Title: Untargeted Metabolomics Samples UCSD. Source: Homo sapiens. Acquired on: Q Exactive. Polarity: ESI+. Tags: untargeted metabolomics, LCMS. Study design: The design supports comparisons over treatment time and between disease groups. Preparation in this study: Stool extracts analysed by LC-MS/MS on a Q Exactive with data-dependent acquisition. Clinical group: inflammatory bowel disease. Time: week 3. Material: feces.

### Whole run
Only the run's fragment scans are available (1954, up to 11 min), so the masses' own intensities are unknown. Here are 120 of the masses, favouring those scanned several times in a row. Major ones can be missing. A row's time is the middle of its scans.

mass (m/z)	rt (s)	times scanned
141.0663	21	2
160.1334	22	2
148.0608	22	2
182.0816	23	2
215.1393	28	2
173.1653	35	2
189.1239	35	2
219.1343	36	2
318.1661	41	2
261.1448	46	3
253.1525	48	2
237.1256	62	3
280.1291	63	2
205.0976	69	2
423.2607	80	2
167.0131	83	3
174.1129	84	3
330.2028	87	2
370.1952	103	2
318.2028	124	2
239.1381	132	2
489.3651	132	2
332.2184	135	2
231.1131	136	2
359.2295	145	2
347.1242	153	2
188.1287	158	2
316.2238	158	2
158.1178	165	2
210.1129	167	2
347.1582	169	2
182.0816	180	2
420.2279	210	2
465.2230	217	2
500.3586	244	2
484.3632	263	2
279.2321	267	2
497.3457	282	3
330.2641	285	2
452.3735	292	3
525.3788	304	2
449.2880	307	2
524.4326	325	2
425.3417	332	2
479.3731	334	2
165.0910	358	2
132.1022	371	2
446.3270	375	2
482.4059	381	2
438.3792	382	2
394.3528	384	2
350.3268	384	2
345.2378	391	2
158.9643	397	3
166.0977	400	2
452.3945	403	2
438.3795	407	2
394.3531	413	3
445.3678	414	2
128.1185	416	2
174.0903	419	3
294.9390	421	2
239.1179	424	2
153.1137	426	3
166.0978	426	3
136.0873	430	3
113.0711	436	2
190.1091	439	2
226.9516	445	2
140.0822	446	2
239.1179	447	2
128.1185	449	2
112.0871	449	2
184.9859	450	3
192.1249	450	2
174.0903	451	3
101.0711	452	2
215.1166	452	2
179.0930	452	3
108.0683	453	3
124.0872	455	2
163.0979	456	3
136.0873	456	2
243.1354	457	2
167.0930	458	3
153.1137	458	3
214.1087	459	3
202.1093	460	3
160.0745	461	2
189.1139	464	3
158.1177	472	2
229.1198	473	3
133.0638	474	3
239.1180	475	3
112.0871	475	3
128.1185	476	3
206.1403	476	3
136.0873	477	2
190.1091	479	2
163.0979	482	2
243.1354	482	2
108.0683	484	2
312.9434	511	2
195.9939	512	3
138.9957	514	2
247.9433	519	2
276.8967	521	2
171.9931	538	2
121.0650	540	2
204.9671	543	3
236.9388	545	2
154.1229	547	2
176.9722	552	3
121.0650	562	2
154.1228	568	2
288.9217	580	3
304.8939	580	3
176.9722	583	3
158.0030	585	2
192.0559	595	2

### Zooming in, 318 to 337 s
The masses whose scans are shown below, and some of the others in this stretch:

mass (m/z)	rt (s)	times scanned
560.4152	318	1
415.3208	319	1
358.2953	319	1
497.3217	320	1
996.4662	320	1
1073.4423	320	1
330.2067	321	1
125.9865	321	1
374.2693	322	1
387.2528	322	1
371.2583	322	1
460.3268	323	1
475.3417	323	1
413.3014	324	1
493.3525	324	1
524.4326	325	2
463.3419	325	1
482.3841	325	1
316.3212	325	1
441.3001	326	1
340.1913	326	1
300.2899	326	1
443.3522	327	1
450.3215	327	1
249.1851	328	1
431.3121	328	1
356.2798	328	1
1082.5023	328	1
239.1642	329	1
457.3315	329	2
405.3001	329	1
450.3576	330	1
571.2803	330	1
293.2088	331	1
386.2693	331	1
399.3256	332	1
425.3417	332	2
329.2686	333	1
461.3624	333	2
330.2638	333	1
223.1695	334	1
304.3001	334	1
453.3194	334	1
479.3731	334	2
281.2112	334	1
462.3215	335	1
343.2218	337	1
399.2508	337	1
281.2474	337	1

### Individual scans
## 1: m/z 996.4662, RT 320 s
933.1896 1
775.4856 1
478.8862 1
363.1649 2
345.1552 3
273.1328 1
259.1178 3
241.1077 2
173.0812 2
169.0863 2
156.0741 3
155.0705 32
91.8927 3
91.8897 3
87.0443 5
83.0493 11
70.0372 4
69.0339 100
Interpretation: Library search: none. No confident formula. Small ions: 155.0705 C8H11O3+, 83.0493 C5H7O+, 69.0339 C4H5O+.

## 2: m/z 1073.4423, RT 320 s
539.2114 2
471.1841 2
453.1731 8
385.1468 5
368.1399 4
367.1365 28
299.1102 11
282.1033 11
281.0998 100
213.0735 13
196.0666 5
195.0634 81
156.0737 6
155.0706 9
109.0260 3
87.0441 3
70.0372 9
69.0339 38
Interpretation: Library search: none. No confident formula. Small ions: 155.0706 C8H11O3+, 69.0339 C4H5O+.

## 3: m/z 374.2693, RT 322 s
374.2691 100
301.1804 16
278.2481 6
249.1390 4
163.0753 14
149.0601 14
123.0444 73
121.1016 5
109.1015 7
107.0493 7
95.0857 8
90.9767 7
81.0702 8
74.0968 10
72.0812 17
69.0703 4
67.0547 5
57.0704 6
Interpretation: Ion C23H36NO3+, likely [M+H]+ of C23H35NO3; structure open. Class: Phenols.
Chance of each structure for C23H35NO3 [M+H]+:
CC(C)CNC(=O)C=CC=CCCCCCCCCc1ccc(O)c(O)c1 (in silico) 20%
not listed 80%
Assigned peaks:
57.0704 C4H9+
67.0547 C5H7+
69.0703 C5H9+
72.0812 C4H10N+
74.0968 C4H12N+
81.0702 C6H9+
95.0857 C7H11+
107.0493 C7H7O+
109.1015 C8H13+
121.1016 C9H13+
123.0444 C7H7O2+
149.0601 C9H9O2+
163.0753 C10H11O2+
278.2481 C18H32NO+ loss of C5H4O2
301.1804 C19H25O3+ loss of C4H11N
374.2691 C23H36NO3+ precursor

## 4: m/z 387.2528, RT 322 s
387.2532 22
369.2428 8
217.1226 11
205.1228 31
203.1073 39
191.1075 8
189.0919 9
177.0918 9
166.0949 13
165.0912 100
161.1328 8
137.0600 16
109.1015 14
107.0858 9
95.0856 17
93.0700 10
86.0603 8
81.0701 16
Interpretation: Composition C24H35O4+; not identified further. Class: Prenol lipids.
Assigned peaks:
81.0701 C6H9+
93.0700 C7H9+
95.0856 C7H11+
107.0858 C8H11+
109.1015 C8H13+
137.0600 C8H9O2+
161.1328 C12H17+
165.0912 C10H13O2+
177.0918 C11H13O2+
189.0919 C12H13O2+
191.1075 C12H15O2+
203.1073 C13H15O2+
205.1228 C13H17O2+
217.1226 C14H17O2+
369.2428 C24H33O3+ loss of H2O
387.2532 C24H35O4+ precursor

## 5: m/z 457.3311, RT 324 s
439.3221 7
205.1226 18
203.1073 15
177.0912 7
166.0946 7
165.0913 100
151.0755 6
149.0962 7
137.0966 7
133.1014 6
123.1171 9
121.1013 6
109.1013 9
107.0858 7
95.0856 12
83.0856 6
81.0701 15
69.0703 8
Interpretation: Composition C29H45O4+; not identified further.
Assigned peaks:
69.0703 C5H9+
81.0701 C6H9+
83.0856 C6H11+
95.0856 C7H11+
107.0858 C8H11+
109.1013 C8H13+
121.1013 C9H13+
123.1171 C9H15+
133.1014 C10H13+
137.0966 C9H13O+
149.0962 C10H13O+
151.0755 C9H11O2+
165.0913 C10H13O2+
177.0912 C11H13O2+
203.1073 C13H15O2+
205.1226 C13H17O2+
439.3221 C29H43O3+ loss of H2O

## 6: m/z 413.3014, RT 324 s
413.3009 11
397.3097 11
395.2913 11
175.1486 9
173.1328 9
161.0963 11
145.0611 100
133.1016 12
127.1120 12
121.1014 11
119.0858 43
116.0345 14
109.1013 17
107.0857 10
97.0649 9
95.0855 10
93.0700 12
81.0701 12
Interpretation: Best ion formula, uncertain: C22H41N2O5+.
Assigned peaks:
81.0701 C6H9+
93.0700 C7H9+
95.0855 C7H11+
97.0649 C6H9O+
107.0857 C8H11+
109.1013 C8H13+
116.0345 C4H6NO3+
119.0858 C9H11+
121.1014 C9H13+
127.1120 C8H15O+
133.1016 C10H13+
145.0611 C5H9N2O3+
161.0963 C11H13O+
173.1328 C13H17+
175.1486 C13H19+
395.2913 C22H39N2O4+ loss of H2O
413.3009 C22H41N2O5+ precursor

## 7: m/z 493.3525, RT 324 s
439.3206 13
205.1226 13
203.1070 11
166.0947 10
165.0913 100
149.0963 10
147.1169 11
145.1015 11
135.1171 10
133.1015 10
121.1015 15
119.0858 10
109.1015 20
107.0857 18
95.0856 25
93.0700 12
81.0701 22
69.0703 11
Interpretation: Composition C29H49O6+; not identified further.
Assigned peaks:
69.0703 C5H9+
81.0701 C6H9+
93.0700 C7H9+
95.0856 C7H11+
107.0857 C8H11+
109.1015 C8H13+
119.0858 C9H11+
121.1015 C9H13+
133.1015 C10H13+
135.1171 C10H15+
145.1015 C11H13+
147.1169 C11H15+
149.0963 C10H13O+
165.0913 C10H13O2+
203.1070 C13H15O2+
205.1226 C13H17O2+
439.3206 C29H43O3+ loss of 3 H2O

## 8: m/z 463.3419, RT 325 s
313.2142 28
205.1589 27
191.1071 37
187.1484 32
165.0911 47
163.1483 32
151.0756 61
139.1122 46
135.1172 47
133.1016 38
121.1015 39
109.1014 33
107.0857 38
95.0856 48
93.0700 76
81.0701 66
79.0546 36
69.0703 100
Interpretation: Composition C28H47O5+; not identified further.
Assigned peaks:
69.0703 C5H9+
79.0546 C6H7+
81.0701 C6H9+
93.0700 C7H9+
95.0856 C7H11+
107.0857 C8H11+
109.1014 C8H13+
121.1015 C9H13+
133.1016 C10H13+
135.1172 C10H15+
139.1122 C9H15O+
151.0756 C9H11O2+
163.1483 C12H19+
165.0911 C10H13O2+
187.1484 C14H19+
191.1071 C12H15O2+
205.1589 C14H21O+

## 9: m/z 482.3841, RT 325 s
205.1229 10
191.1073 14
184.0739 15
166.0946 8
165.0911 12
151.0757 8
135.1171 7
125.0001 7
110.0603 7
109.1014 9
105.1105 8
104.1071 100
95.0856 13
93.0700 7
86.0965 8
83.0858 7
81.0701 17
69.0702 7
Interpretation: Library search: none. Tentative formulas, best first: C28H52NO5+ 0.80. If C28H52NO5+: assigned ions: 205.1229 C13H17O2+, 191.1073 C12H15O2+, 165.0911 C10H13O2+, 151.0757 C9H11O2+, 135.1171 C10H15+, 110.0603 C6H8NO+, 109.1014 C8H13+, 104.1071 C5H14NO+, 95.0856 C7H11+, 93.0700 C7H9+, 86.0965 C5H12N+, 83.0858 C6H11+, 81.0701 C6H9+, 69.0702 C5H9+.

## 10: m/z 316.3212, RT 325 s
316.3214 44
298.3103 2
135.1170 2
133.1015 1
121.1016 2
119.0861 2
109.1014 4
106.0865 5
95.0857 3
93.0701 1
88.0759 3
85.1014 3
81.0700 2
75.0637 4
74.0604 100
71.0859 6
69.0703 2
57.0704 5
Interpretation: Ion C19H42NO2+, likely [M+H]+ of C19H41NO2; structure open.
Assigned peaks:
57.0704 C4H9+
71.0859 C5H11+
74.0604 C3H8NO+
106.0865 C4H12NO2+
316.3214 C19H42NO2+ precursor

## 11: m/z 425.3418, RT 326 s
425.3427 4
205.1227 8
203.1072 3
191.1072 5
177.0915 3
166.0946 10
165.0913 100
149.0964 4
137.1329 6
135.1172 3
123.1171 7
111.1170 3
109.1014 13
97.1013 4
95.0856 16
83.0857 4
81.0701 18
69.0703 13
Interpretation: Composition C29H45O2+; not identified further. Class: Prenol lipids.
Assigned peaks:
69.0703 C5H9+
81.0701 C6H9+
83.0857 C6H11+
95.0856 C7H11+
97.1013 C7H13+
109.1014 C8H13+
123.1171 C9H15+
137.1329 C10H17+
149.0964 C10H13O+
165.0913 C10H13O2+
191.1072 C12H15O2+
205.1227 C13H17O2+
425.3427 C29H45O2+ precursor

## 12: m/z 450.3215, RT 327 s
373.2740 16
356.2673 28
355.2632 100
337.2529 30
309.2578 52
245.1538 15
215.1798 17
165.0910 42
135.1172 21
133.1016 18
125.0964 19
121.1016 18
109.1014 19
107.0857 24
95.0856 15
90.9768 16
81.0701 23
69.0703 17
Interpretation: Ion C26H44NO5+, likely [M+NH4]+ of C26H40O5; structure open. Class: Steroids and steroid derivatives.
Chance of each structure for C26H40O5 [M+NH4]+:
CC(=O)OC1CCC2(C)C(CCC3C2CC(=O)C2(C)C(C(C)CCC(=O)O)CCC32)C1 28%
not listed 72%
Assigned peaks:
69.0703 C5H9+
81.0701 C6H9+
95.0856 C7H11+
107.0857 C8H11+
109.1014 C8H13+
121.1016 C9H13+
125.0964 C8H13O+
133.1016 C10H13+
135.1172 C10H15+
165.0910 C10H13O2+
215.1798 C16H23+
245.1538 C16H21O2+
309.2578 C23H33+
337.2529 C24H33O+
355.2632 C24H35O2+
373.2740 C24H37O3+ loss of C2H7NO2

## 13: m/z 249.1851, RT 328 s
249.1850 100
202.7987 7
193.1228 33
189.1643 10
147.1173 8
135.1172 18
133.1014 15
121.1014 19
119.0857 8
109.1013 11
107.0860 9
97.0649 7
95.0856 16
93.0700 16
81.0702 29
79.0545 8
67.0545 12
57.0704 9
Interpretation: Ion C16H25O2+, likely [M+H]+ of C16H24O2; structure open.
Chance of each structure for C16H24O2 [M+H]+:
4-[3]-ladderane-butanoic acid, O=C(O)CCCC1CCC2C(C1)C1C3CCC3C21 7%
not listed 93%
Assigned peaks:
57.0704 C4H9+
67.0545 C5H7+
79.0545 C6H7+
81.0702 C6H9+
93.0700 C7H9+
95.0856 C7H11+
97.0649 C6H9O+
107.0860 C8H11+
109.1013 C8H13+
119.0857 C9H11+
121.1014 C9H13+
133.1014 C10H13+
135.1172 C10H15+
147.1173 C11H15+
189.1643 C14H21+ loss of C2H4O2
193.1228 C12H17O2+ loss of C4H8
249.1850 C16H25O2+ precursor

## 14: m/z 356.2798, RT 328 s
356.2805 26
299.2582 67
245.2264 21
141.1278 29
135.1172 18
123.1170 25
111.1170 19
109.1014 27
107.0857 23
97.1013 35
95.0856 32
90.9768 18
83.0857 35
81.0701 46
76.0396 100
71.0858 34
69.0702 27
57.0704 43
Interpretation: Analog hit: FA 18:1 amide of glycine | [M+H]+ | delta +15.9949 | +O. Likely C20H37NO4, observed as [M+H]+. The link is tentative.
Assigned peaks:
57.0704 C4H9+
69.0702 C5H9+
71.0858 C5H11+
76.0396 C2H6NO2+
81.0701 C6H9+
83.0857 C6H11+
95.0856 C7H11+
97.1013 C7H13+
107.0857 C8H11+
109.1014 C8H13+
111.1170 C8H15+
123.1170 C9H15+
135.1172 C10H15+
141.1278 C9H17O+
299.2582 C18H35O3+ loss of C2H3NO
356.2805 C20H38NO4+ precursor

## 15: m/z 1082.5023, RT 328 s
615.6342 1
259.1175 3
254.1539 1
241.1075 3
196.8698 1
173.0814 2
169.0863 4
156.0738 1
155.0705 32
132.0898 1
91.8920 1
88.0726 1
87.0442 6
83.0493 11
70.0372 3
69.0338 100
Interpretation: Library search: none. No confident formula. Small ions: 155.0705 C8H11O3+, 87.0442 C4H7O2+, 83.0493 C5H7O+, 69.0338 C4H5O+.

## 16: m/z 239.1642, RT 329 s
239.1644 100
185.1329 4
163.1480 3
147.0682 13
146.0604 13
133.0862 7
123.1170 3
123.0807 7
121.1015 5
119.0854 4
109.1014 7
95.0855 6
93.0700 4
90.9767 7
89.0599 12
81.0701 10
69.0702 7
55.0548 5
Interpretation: Composition C14H23O3+; not identified further.
Assigned peaks:
55.0548 C4H7+
69.0702 C5H9+
81.0701 C6H9+
93.0700 C7H9+
95.0855 C7H11+
109.1014 C8H13+
119.0854 C9H11+
121.1015 C9H13+
123.0807 C8H11O+
123.1170 C9H15+
163.1480 C12H19+ loss of C2H4O3
185.1329 C14H17+ loss of 3 H2O
239.1644 C14H23O3+ precursor

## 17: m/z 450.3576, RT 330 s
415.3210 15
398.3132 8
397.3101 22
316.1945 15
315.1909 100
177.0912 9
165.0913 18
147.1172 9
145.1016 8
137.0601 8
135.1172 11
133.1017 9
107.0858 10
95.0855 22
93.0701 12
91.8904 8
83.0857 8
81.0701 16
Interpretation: Best ion formula, uncertain: C27H48NO4+.
Assigned peaks:
81.0701 C6H9+
83.0857 C6H11+
93.0701 C7H9+
95.0855 C7H11+
107.0858 C8H11+
133.1017 C10H13+
135.1172 C10H15+
137.0601 C8H9O2+
145.1016 C11H13+
147.1172 C11H15+
165.0913 C10H13O2+
177.0912 C11H13O2+
397.3101 C27H41O2+ loss of 2 H2O + NH3
415.3210 C27H43O3+ loss of H2O + NH3

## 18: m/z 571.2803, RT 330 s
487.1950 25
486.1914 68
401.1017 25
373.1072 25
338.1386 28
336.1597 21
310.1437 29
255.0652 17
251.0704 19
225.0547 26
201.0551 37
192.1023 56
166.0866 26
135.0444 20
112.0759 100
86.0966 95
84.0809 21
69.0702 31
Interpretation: Ion C34H39N2O6+, likely [M+H]+ of C34H38N2O6; structure open. Class: Benzodioxoles.
Chance of each structure for C34H38N2O6 [M+H]+:
O=C(C1C=CC(c2ccc3c(c2)OCO3)C(C=Cc2ccc3c(c2)OCO3)C1C(=O)N1CCCCC1)N1CCCCC1 14%
O=C(C1C=CC(c2ccc3c(c2)OCO3)C(C(=O)N2CCCCC2)C1C=Cc1ccc2c(c1)OCO2)N1CCCCC1 5%
O=C(C=CC1C(C(=O)N2CCCCC2)C(C=Cc2ccc3c(c2)OCO3)C1c1ccc2c(c1)OCO2)N1CCCCC1 3%
O=C(C=CC1C(C(=O)N2CCCCC2)C=CC(c2ccc3c(c2)OCO3)C1c1ccc2c(c1)OCO2)N1CCCCC1 3%
not listed 75%
Assigned peaks:
69.0702 C5H9+
84.0809 C5H10N+
86.0966 C5H12N+
112.0759 C6H10NO+
135.0444 C8H7O2+
166.0866 C9H12NO2+
192.1023 C11H14NO2+
201.0551 C12H9O3+
225.0547 C14H9O3+
251.0704 C16H11O3+
255.0652 C15H11O4+
310.1437 C19H20NO3+
336.1597 C21H22NO3+
338.1386 C20H20NO4+
373.1072 C23H17O5+
401.1017 C24H17O6+
486.1914 C29H28NO6+ loss of C5H11N

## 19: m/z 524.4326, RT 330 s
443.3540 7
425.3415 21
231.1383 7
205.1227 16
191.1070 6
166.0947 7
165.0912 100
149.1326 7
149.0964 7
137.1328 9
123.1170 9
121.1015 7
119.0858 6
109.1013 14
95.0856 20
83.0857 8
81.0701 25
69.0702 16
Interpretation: Ion C31H58NO5+, likely [M+NH4]+ of C31H54O5; structure open.
Assigned peaks:
69.0702 C5H9+
81.0701 C6H9+
83.0857 C6H11+
95.0856 C7H11+
109.1013 C8H13+
119.0858 C9H11+
121.1015 C9H13+
123.1170 C9H15+
137.1328 C10H17+
149.0964 C10H13O+
149.1326 C11H17+
165.0912 C10H13O2+
191.1070 C12H15O2+
205.1227 C13H17O2+
231.1383 C15H19O2+
425.3415 C29H45O2+
443.3540 C29H47O3+

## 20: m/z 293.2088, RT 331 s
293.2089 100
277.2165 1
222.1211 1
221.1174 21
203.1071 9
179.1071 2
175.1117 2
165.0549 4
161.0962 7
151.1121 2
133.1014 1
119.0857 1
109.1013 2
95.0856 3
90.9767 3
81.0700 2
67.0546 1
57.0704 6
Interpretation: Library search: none. No confident formula. Small ions: 109.1013 C8H13+, 95.0856 C7H11+, 81.0700 C6H9+, 67.0546 C5H7+, 57.0704 C4H9+.

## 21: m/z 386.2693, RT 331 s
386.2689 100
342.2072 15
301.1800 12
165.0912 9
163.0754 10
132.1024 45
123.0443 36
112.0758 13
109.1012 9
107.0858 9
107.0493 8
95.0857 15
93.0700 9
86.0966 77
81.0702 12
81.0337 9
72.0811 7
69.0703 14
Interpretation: Best ion formula, uncertain: C24H36NO3+.
Assigned peaks:
69.0703 C5H9+
72.0811 C4H10N+
81.0337 C5H5O+
81.0702 C6H9+
86.0966 C5H12N+
93.0700 C7H9+
95.0857 C7H11+
107.0493 C7H7O+
107.0858 C8H11+
109.1012 C8H13+
112.0758 C6H10NO+
123.0443 C7H7O2+
132.1024 C6H14NO2+
163.0754 C10H11O2+
165.0912 C10H13O2+
301.1800 C19H25O3+ loss of C5H11N
342.2072 C21H28NO3+ loss of C3H8
386.2689 C24H36NO3+ precursor

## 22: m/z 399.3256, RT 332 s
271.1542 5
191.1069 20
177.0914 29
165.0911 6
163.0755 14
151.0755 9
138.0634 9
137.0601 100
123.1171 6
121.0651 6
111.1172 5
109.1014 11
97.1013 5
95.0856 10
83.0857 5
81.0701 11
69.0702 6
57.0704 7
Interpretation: Ion C27H43O2+, likely [M+H]+ of C27H42O2; structure open. Class: Prenol lipids.
Assigned peaks:
57.0704 C4H9+
69.0702 C5H9+
81.0701 C6H9+
83.0857 C6H11+
95.0856 C7H11+
97.1013 C7H13+
109.1014 C8H13+
111.1172 C8H15+
121.0651 C8H9O+
123.1171 C9H15+
137.0601 C8H9O2+
151.0755 C9H11O2+
163.0755 C10H11O2+
165.0911 C10H13O2+
177.0914 C11H13O2+
191.1069 C12H15O2+

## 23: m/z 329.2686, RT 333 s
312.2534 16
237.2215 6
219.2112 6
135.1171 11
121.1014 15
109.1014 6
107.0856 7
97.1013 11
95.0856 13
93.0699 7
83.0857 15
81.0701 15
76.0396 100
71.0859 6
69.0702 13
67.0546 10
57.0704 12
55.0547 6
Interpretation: Composition C19H37O4+; not identified further. Some main peaks are unassigned, so the spectrum may be mixed.

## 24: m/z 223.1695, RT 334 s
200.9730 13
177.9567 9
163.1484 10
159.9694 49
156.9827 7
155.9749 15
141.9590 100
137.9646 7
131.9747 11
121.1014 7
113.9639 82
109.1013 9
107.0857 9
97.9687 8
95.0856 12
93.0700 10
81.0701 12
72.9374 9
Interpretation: Best ion formula, uncertain: C14H23O2+. Some main peaks are unassigned, so the spectrum may be mixed.

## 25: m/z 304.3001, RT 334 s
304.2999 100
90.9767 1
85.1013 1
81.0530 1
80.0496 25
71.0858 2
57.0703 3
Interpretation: [M]+ of C21H38N: Cetylpyridinium, CCCCCCCCCCCCCCCC[n+]1ccccc1, or an isomer much like it.
Assigned peaks:
57.0703 C4H9+
71.0858 C5H11+
80.0496 C5H6N+
85.1013 C6H13+
304.2999 C21H38N+ precursor

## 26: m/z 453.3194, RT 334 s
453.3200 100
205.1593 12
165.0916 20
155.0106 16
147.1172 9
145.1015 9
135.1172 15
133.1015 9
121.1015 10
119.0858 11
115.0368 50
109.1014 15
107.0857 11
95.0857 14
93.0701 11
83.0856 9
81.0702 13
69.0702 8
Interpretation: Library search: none. Tentative formulas, best first: C24H46NaO6+ 0.11. Small ions: 165.0916 C10H13O2+, 147.1172 C11H15+, 145.1015 C11H13+, 135.1172 C10H15+, 133.1015 C10H13+, 121.1015 C9H13+, 119.0858 C9H11+, 109.1014 C8H13+, 107.0857 C8H11+, 95.0857 C7H11+, 93.0701 C7H9+, 83.0856 C6H11+, 81.0702 C6H9+, 69.0702 C5H9+.

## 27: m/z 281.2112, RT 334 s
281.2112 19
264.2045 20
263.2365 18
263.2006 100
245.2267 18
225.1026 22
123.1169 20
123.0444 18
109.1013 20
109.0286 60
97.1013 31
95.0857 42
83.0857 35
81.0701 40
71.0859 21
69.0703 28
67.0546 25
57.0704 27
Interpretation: Ion C17H29O3+, likely [M+H]+ of C17H28O3; structure open.
Chance of each structure for C17H28O3 [M+H]+:
5-dodecylfuran-2-carboxylic acid, CCCCCCCCCCCCc1ccc(C(=O)O)o1 44%
3-dodecylfuran-2-carboxylic acid, CCCCCCCCCCCCc1ccoc1C(=O)O 4%
not listed 52%
Assigned peaks:
57.0704 C4H9+
67.0546 C5H7+
69.0703 C5H9+
71.0859 C5H11+
81.0701 C6H9+
83.0857 C6H11+
95.0857 C7H11+
97.1013 C7H13+
109.0286 C6H5O2+
109.1013 C8H13+
123.0444 C7H7O2+
123.1169 C9H15+
263.2006 C17H27O2+ loss of H2O
281.2112 C17H29O3+ precursor

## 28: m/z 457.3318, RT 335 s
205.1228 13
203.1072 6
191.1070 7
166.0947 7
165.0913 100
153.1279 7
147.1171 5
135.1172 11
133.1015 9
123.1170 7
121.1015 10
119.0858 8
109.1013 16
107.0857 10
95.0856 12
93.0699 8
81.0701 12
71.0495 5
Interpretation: Composition C29H45O4+; not identified further.
Assigned peaks:
71.0495 C4H7O+
81.0701 C6H9+
93.0699 C7H9+
95.0856 C7H11+
107.0857 C8H11+
109.1013 C8H13+
119.0858 C9H11+
121.1015 C9H13+
123.1170 C9H15+
133.1015 C10H13+
135.1172 C10H15+
147.1171 C11H15+
153.1279 C10H17O+
165.0913 C10H13O2+
191.1070 C12H15O2+
203.1072 C13H15O2+
205.1228 C13H17O2+

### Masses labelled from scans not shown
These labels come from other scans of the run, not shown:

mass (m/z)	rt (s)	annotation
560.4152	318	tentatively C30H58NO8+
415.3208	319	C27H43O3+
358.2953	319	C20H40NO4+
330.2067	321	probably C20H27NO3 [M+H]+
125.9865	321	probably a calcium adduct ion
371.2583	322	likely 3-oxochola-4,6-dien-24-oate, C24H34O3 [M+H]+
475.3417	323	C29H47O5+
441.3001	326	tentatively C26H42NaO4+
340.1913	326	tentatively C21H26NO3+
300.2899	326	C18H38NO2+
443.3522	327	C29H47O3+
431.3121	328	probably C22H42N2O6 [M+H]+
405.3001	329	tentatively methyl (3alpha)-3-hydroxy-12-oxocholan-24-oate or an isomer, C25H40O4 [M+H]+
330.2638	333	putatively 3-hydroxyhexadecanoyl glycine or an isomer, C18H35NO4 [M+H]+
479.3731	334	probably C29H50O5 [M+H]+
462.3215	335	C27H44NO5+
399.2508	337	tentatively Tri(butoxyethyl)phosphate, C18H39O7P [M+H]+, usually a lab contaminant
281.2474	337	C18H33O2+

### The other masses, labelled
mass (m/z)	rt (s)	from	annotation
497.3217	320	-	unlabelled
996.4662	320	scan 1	unlabelled
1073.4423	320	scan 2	unlabelled
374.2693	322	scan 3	probably C23H35NO3 [M+H]+
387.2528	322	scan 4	C24H35O4+
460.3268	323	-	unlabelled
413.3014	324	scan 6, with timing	probably [M+H-H2O]+ of the molecule that gives 431.3121 (C22H42N2O6)
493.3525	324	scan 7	C29H49O6+
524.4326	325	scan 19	probably C31H54O5 [M+NH4]+
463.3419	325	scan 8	C28H47O5+
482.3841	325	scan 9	unlabelled
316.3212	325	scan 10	probably C19H41NO2 [M+H]+
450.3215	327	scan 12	probably C26H40O5 [M+NH4]+
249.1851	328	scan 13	probably C16H24O2 [M+H]+
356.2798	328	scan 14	probably C20H37NO4 [M+H]+
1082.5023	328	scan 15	unlabelled
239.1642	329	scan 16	C14H23O3+
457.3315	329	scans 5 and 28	C29H45O4+
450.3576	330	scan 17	tentatively C27H48NO4+
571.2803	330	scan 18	probably C34H38N2O6 [M+H]+
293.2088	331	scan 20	unlabelled
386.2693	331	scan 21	tentatively C24H36NO3+
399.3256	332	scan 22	probably C27H42O2 [M+H]+
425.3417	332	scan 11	C29H45O2+
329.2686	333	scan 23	probably C19H37O4+ (the spectrum may be mixed)
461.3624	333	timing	probably [M+H-H2O]+ of the molecule that gives 479.3731 (C29H50O5)
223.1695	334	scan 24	tentatively C14H23O2+ (the spectrum may be mixed)
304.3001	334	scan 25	Cetylpyridinium or an isomer, C21H38N [M]+, usually a lab contaminant
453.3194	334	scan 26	unlabelled
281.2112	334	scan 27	probably C17H28O3 [M+H]+
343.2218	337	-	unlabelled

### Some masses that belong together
- At 328 s, 2 masses probably come from one molecule, C22H42N2O6: 431.3121 [M+H]+ and 413.3014 [M+H-H2O]+.
- At 334 s, 2 masses probably come from one molecule, C29H50O5: 479.3731 [M+H]+ and 461.3624 [M+H-H2O]+.